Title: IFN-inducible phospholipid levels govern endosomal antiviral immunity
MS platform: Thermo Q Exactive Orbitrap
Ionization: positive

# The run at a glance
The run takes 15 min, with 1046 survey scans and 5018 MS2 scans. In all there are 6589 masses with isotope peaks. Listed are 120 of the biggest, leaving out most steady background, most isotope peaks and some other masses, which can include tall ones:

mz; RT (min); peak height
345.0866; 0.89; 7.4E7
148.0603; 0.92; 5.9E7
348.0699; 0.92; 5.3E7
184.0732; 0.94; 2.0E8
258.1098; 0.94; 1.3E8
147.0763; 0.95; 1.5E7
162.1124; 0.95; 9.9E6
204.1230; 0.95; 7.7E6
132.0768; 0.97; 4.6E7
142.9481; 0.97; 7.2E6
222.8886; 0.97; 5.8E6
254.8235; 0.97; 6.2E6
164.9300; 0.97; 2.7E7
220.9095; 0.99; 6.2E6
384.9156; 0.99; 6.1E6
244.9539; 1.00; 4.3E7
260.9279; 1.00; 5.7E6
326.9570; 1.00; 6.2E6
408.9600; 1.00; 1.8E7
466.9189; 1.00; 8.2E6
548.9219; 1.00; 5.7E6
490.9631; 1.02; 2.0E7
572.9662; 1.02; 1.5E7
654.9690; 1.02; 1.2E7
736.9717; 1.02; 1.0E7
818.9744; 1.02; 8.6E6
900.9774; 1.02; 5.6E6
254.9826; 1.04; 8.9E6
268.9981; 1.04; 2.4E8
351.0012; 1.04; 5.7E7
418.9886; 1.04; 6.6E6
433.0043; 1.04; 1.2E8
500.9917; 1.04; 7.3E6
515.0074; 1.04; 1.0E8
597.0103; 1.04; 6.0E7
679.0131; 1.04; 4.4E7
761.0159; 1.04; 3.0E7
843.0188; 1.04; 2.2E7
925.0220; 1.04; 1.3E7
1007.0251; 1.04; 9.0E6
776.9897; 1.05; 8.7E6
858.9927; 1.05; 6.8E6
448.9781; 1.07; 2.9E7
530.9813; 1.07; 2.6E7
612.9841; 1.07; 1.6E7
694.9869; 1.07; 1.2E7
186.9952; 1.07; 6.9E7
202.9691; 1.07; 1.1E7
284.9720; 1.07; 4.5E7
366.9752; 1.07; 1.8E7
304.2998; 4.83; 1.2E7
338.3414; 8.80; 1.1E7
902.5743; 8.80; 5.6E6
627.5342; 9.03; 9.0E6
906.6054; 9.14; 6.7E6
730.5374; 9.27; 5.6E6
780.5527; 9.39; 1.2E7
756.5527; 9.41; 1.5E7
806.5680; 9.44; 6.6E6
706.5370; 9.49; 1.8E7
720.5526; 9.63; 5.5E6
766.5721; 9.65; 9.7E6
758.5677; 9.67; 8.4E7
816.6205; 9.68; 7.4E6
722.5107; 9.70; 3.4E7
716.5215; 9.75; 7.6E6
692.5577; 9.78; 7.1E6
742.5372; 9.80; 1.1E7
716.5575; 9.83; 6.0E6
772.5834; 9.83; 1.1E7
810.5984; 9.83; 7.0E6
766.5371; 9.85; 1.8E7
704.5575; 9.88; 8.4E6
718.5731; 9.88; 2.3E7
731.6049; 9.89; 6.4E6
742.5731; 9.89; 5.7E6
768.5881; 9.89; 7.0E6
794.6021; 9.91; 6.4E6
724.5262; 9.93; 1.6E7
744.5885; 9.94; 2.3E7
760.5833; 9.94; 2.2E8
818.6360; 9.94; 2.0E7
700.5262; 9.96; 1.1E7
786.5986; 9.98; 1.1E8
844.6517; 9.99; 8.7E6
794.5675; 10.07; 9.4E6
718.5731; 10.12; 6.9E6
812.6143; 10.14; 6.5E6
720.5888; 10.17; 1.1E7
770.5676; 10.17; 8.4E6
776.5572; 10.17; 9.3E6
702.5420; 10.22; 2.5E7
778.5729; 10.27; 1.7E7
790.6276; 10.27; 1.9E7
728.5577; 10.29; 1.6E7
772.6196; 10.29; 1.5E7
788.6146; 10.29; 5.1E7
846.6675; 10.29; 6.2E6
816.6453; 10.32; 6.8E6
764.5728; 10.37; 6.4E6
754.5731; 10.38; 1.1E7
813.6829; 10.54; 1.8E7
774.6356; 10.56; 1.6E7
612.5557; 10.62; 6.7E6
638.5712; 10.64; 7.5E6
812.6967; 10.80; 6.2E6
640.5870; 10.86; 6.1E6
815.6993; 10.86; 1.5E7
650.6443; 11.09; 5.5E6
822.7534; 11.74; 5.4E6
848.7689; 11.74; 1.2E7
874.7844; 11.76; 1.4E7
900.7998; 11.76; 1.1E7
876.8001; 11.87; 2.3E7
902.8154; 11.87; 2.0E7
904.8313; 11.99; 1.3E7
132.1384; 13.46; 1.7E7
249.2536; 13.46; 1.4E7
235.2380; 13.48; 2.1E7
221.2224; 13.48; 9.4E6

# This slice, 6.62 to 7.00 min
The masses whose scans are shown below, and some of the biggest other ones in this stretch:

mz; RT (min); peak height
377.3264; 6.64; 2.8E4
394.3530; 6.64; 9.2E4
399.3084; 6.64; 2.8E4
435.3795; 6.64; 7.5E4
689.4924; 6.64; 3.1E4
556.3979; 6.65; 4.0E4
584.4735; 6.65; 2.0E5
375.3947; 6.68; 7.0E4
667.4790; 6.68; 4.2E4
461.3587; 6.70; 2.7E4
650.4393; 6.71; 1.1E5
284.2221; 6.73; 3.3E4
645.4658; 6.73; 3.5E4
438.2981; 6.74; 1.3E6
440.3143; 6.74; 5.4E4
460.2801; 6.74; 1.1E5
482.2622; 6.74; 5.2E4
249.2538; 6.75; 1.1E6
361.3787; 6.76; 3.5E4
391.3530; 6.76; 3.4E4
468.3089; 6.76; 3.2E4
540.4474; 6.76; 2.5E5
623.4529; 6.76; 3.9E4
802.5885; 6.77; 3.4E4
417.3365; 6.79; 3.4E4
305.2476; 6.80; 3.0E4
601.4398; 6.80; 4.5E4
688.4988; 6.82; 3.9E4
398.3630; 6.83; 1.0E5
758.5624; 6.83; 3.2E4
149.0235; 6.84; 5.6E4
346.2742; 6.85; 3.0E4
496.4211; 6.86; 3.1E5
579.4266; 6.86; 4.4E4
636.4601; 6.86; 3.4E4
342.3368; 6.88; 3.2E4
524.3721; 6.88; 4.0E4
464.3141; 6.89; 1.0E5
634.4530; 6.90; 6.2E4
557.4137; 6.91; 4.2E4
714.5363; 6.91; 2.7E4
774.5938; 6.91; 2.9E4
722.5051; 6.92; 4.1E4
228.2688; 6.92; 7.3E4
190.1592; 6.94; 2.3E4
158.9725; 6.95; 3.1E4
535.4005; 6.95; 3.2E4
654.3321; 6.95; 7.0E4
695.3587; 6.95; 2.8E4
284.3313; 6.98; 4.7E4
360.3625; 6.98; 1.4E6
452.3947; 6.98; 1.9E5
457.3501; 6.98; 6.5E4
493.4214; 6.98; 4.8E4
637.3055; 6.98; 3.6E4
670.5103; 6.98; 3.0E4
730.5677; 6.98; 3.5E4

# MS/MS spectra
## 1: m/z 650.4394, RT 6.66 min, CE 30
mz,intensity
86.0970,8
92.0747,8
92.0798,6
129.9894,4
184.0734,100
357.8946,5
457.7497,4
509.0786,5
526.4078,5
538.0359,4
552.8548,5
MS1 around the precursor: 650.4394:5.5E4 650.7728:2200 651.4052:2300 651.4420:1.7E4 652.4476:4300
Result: Probably PC 25:1;O, C33H64NO9P, as [M+H]+. Estimated probability 0.78.
Assigned peaks: 86.0970 C5H12N+ | 184.0734 C5H15NO4P+

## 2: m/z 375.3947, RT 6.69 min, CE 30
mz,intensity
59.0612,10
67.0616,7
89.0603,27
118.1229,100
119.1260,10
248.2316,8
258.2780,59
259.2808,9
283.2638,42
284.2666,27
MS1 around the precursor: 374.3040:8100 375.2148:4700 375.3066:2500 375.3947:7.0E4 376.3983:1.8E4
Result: By mass alone: 118.1229 C6H16NO+, 89.0603 C4H9O2+, 59.0612 C2H7N2+. No confident formula. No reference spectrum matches.

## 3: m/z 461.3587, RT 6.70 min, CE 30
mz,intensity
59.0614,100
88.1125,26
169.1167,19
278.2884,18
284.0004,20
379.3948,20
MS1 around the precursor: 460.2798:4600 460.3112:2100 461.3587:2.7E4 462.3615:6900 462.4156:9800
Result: Ion formula probably C24H49N2O6+. Another ion of the same compound would help confirm this. Estimated probability 0.67.
Assigned peaks: 59.0614 C2H7N2+ | 88.1125 C5H14N+

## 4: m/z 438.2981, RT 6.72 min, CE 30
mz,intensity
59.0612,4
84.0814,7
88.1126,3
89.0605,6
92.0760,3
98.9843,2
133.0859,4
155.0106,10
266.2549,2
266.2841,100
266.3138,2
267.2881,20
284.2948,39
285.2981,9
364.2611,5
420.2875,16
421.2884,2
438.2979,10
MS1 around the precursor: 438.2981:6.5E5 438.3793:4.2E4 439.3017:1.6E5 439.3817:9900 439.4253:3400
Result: Tentative: LPE O-16:1 (C21H44NO6P, [M+H]+).
Assigned peaks: 84.0814 C5H10N+ | 98.9843 H4O4P+ | 155.0106 C3H8O5P+ | 266.2841 C18H36N+ | 284.2948 C18H38NO+ | 364.2611 C18H39NO4P+ | 438.2979 C21H45NO6P+ (precursor)

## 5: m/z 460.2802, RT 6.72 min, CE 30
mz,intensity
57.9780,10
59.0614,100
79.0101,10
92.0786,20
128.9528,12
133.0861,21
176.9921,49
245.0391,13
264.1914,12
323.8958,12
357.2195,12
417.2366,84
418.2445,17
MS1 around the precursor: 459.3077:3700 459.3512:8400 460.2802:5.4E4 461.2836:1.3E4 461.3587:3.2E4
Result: Comes out with scan 4, and the two masses fit one molecule, C21H44NO6P, as [M+H]+ there and [M+Na]+ here. The ion is then C21H44NNaO6P+.

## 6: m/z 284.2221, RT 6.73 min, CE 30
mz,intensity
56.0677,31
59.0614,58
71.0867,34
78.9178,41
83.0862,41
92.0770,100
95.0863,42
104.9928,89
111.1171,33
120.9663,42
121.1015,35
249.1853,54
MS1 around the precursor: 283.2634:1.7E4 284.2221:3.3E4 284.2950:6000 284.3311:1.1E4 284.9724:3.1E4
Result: Ion formula probably C16H30NO3+. A better scan would help confirm this. The spectrum may be mixed.

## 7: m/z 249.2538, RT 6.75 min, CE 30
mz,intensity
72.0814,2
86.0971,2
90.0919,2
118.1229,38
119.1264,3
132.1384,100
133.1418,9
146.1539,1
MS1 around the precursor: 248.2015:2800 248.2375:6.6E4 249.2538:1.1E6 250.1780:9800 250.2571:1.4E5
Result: By mass alone: 132.1384 C7H18NO+, 118.1229 C6H16NO+. No confident formula. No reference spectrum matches.

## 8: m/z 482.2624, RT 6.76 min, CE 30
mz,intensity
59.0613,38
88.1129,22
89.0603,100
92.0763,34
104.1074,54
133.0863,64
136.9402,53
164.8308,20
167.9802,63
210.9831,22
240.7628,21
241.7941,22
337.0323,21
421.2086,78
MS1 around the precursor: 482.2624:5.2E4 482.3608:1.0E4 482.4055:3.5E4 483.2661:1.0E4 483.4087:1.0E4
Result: Comes out with scan 4, and the two masses fit one molecule, C21H44NO6P, as [M+H]+ there and [M+2Na-H]+ here. Going by this scan only: By mass alone: 133.0863 C6H13O3+, 104.1074 C5H14NO+, 89.0603 C4H9O2+, 88.1129 C5H14N+, 59.0613 C2H7N2+. No confident formula. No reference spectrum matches.

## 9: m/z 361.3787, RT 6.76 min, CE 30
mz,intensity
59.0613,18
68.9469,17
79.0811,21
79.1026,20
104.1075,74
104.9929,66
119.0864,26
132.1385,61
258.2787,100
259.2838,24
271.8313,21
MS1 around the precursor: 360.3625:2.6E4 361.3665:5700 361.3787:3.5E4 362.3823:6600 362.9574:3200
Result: By mass alone: 132.1385 C7H18NO+, 119.0864 C9H11+, 104.1075 C5H14NO+, 59.0613 C2H7N2+. No confident formula. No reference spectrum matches.

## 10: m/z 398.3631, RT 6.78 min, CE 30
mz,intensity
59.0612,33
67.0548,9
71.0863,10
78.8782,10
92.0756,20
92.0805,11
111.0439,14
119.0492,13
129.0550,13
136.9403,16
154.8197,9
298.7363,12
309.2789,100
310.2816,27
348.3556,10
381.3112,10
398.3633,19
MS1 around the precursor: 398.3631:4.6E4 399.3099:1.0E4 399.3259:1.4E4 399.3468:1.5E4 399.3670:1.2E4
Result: Tentatively CCCCCCCCC=CCCCCCCCC(=O)OCC[N+](C)(C)CCO or a related isomer (C24H48NO3, [M]+).

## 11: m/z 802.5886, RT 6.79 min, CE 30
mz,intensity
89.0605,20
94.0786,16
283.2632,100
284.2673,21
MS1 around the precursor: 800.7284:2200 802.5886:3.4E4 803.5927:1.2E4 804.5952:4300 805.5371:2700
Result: Likely CCCCCCCCCCCCCCCC(=O)OCCOCCOCCOCCOCCOCCOCCOCCOCCOCCOCCOCCO or a close isomer (C40H80O14, [M+NH4]+). Estimated probability 0.71. Likely class: Fatty Acyls.
Assigned peaks: 89.0605 C4H9O2+ | 283.2632 C18H35O2+

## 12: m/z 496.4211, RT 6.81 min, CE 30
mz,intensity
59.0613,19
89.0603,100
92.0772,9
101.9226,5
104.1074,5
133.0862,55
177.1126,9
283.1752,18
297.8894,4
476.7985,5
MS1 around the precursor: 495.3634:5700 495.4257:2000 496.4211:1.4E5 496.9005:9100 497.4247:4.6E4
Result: Ion C26H58NO7+, likely [M+NH4]+ of C26H54O7; structure open. Estimated probability 0.89.
Assigned peaks: 283.1752 C12H27O7+

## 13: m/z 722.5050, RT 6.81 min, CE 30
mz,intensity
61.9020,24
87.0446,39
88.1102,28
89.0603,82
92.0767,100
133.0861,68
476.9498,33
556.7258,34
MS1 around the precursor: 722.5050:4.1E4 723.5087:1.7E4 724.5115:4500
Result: Ion formula probably C37H72NO12+. Some main peaks are unassigned, so the spectrum may be mixed.

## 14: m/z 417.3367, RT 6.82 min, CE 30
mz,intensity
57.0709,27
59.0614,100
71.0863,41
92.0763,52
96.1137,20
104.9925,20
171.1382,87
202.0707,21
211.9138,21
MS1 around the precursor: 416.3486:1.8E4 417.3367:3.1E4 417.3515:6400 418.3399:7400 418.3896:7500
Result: Ion formula probably C27H45O3+. A better scan would help confirm this. Some main peaks are unassigned, so the spectrum may be mixed.

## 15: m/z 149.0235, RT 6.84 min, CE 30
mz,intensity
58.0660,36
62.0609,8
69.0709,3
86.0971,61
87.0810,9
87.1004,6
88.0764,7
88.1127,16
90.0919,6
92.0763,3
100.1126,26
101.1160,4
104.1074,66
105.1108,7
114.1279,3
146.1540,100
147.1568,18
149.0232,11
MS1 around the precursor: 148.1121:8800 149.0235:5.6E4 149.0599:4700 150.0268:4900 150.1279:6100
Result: No confident formula. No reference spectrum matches.

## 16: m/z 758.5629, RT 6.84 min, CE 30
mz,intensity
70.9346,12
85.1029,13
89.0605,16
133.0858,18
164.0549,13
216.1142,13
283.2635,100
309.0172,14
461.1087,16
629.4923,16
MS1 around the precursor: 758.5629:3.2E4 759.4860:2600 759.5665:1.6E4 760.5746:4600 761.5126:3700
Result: Ion formula probably C38H80NO13+. This spectrum alone may not be enough to confirm it. Estimated probability 0.78.
Possible structures for C38H76O13 [M+NH4]+ (probability): 46% CCCCCCCCCCCCCCCCOCCOCCOCCOCCOCCOCCOCCOCCOCCOCCOCC(=O)O | 54% none of these
Assigned peaks: 89.0605 C4H9O2+ | 133.0858 C6H13O3+ | 283.2635 C18H35O2+

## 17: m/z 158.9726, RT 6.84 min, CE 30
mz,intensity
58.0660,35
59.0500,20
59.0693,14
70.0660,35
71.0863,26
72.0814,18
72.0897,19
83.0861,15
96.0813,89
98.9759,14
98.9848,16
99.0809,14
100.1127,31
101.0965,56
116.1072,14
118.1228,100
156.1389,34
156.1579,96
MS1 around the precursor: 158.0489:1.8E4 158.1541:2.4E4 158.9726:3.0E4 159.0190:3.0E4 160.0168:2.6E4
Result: No confident formula. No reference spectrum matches. The spectrum may be mixed.

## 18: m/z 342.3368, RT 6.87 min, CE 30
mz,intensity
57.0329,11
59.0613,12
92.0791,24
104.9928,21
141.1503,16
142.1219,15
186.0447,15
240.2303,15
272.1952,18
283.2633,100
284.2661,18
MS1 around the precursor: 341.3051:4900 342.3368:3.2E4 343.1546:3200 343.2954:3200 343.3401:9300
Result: Ion formula probably C21H44NO2+.

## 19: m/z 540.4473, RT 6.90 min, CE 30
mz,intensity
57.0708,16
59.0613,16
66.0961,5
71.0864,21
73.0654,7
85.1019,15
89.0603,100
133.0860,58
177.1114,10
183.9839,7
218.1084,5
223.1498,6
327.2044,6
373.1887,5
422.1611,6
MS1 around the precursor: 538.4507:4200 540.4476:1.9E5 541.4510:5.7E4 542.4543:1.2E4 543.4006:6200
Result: Tentatively CCCCCCCCCCCCCCOCCOCCOCCOCCOCCOCCOCCO or a related isomer (C28H58O8, [M+NH4]+). Estimated probability 0.60.
Assigned peaks: 57.0708 C4H9+ | 71.0864 C5H11+ | 73.0654 C4H9O+ | 85.1019 C6H13+ | 223.1498 C17H19+

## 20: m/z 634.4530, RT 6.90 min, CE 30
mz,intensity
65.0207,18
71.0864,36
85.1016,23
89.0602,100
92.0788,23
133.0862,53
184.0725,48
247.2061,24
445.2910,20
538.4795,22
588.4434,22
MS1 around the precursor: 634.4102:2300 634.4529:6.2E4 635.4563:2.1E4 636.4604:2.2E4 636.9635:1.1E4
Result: By mass alone: 89.0602 C4H9O2+, 85.1016 C6H13+, 71.0864 C5H11+. No confident formula. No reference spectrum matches.

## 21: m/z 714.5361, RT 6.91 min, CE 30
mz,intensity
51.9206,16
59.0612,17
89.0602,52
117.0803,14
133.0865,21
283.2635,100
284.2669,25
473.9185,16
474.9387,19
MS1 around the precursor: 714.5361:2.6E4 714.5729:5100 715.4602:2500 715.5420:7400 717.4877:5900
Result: By mass alone: 133.0865 C6H13O3+, 89.0602 C4H9O2+, 59.0612 C2H7N2+. No confident formula. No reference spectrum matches.

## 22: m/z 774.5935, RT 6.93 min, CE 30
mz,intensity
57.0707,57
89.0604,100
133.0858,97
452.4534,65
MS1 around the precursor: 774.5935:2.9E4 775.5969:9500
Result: Tentatively CCCCCCCCCCCCCCCOCCOCCOCCOCCOCCOCCOCCOCCOCCOCCOCCOCCO or a related isomer (C39H80O13, [M+NH4]+). Estimated probability 0.51.
Possible structures for C39H80O13 [M+NH4]+ (probability): 26% CCCCCCCCCCCCCCCOCCOCCOCCOCCOCCOCCOCCOCCOCCOCCOCCOCCO | 4% CCCCCCCCOCCOCCOCCOCCOCCOCCOCCOCCOCCOCCOCCOCCOCCCCCCC | 70% none of these
Assigned peaks: 57.0707 C4H9+ | 89.0604 C4H9O2+ | 133.0858 C6H13O3+

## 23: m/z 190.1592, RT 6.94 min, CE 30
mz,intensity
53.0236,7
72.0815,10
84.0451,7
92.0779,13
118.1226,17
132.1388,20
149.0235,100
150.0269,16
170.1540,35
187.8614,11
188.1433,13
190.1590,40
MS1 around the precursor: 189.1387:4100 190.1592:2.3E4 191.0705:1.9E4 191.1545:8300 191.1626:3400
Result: Mass differences fit HF to 170.1540. By mass alone: 72.0815 C4H10N+. No confident formula. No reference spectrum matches.

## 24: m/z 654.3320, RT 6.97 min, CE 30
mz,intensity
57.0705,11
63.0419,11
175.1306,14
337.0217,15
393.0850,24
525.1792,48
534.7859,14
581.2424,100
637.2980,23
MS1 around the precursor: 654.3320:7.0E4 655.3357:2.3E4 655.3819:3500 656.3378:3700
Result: Ion formula probably C33H54NO8P2+. This spectrum alone may not be enough to confirm it.

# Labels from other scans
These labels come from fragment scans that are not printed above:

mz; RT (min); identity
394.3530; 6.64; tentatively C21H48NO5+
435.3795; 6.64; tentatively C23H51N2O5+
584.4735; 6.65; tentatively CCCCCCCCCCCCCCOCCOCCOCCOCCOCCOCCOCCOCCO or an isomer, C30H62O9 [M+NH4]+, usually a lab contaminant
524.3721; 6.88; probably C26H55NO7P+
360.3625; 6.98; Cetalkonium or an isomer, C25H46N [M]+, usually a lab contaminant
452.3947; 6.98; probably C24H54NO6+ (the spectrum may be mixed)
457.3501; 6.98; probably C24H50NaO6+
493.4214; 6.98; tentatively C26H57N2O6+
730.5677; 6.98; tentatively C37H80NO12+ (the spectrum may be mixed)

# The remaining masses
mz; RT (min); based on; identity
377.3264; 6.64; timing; probably [M+H]+ of the molecule that gives 394.3530 (tentatively C21H44O5)
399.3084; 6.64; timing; probably [M+Na]+ of the molecule that gives 394.3530 (tentatively C21H44O5)
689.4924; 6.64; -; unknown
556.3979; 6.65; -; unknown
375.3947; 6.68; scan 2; unknown
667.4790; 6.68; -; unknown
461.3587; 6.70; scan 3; tentatively C24H49N2O6+
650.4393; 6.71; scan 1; likely PC 25:1;O, C33H64NO9P [M+H]+
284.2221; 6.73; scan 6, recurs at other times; tentatively C16H30NO3+ (the spectrum may be mixed) (perhaps background, or a peak's tail)
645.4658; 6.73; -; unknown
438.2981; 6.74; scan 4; tentatively LPE O-16:1 or an isomer, C21H44NO6P [M+H]+
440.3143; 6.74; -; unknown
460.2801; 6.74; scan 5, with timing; probably [M+Na]+ of the molecule that gives 438.2981 (tentatively LPE O-16:1 or an isomer)
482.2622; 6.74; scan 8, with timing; probably [M+2Na-H]+ of the molecule that gives 438.2981 (tentatively LPE O-16:1 or an isomer)
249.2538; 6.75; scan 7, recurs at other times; unknown (perhaps background, or a peak's tail)
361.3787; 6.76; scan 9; unknown
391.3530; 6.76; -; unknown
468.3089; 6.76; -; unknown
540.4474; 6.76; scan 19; tentatively CCCCCCCCCCCCCCOCCOCCOCCOCCOCCOCCOCCO or an isomer, C28H58O8 [M+NH4]+, usually a lab contaminant
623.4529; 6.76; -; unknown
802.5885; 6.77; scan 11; likely CCCCCCCCCCCCCCCC(=O)OCCOCCOCCOCCOCCOCCOCCOCCOCCOCCOCCOCCO or an isomer, C40H80O14 [M+NH4]+, usually a lab contaminant
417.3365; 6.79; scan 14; tentatively C27H45O3+ (the spectrum may be mixed)
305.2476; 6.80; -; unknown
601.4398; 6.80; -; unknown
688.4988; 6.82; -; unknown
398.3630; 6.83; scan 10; tentatively CCCCCCCCC=CCCCCCCCC(=O)OCC[N+](C)(C)CCO or an isomer, C24H48NO3 [M]+, usually a lab contaminant
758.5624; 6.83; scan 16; tentatively C38H80NO13+
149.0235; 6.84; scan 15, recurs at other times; unknown (perhaps background, or a peak's tail)
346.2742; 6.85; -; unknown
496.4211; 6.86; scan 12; probably C26H54O7 [M+NH4]+
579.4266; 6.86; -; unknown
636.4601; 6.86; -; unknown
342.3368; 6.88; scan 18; tentatively C21H44NO2+
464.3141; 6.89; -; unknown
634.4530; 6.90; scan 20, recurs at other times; unknown (perhaps background, or a peak's tail)
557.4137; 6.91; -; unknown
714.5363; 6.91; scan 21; unknown
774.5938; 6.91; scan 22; tentatively CCCCCCCCCCCCCCCOCCOCCOCCOCCOCCOCCOCCOCCOCCOCCOCCOCCO or an isomer, C39H80O13 [M+NH4]+, usually a lab contaminant
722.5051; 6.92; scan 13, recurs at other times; tentatively C37H72NO12+ (the spectrum may be mixed) (perhaps background, or a peak's tail)
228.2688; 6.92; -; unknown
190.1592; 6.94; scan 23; unknown
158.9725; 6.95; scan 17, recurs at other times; unknown (perhaps background, or a peak's tail)
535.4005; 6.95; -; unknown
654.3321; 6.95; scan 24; tentatively C33H54NO8P2+
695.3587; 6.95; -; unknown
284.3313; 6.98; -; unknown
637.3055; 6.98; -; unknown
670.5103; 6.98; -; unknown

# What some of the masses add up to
- At 6.64 min, 3 masses probably come from one molecule, C21H44O5: 394.3530 [M+NH4]+, 377.3264 [M+H]+ and 399.3084 [M+Na]+.
- At 6.74 min, 3 masses probably come from one molecule, tentatively LPE O-16:1 or an isomer (C21H44NO6P): 438.2981 [M+H]+, 460.2801 [M+Na]+ and 482.2622 [M+2Na-H]+.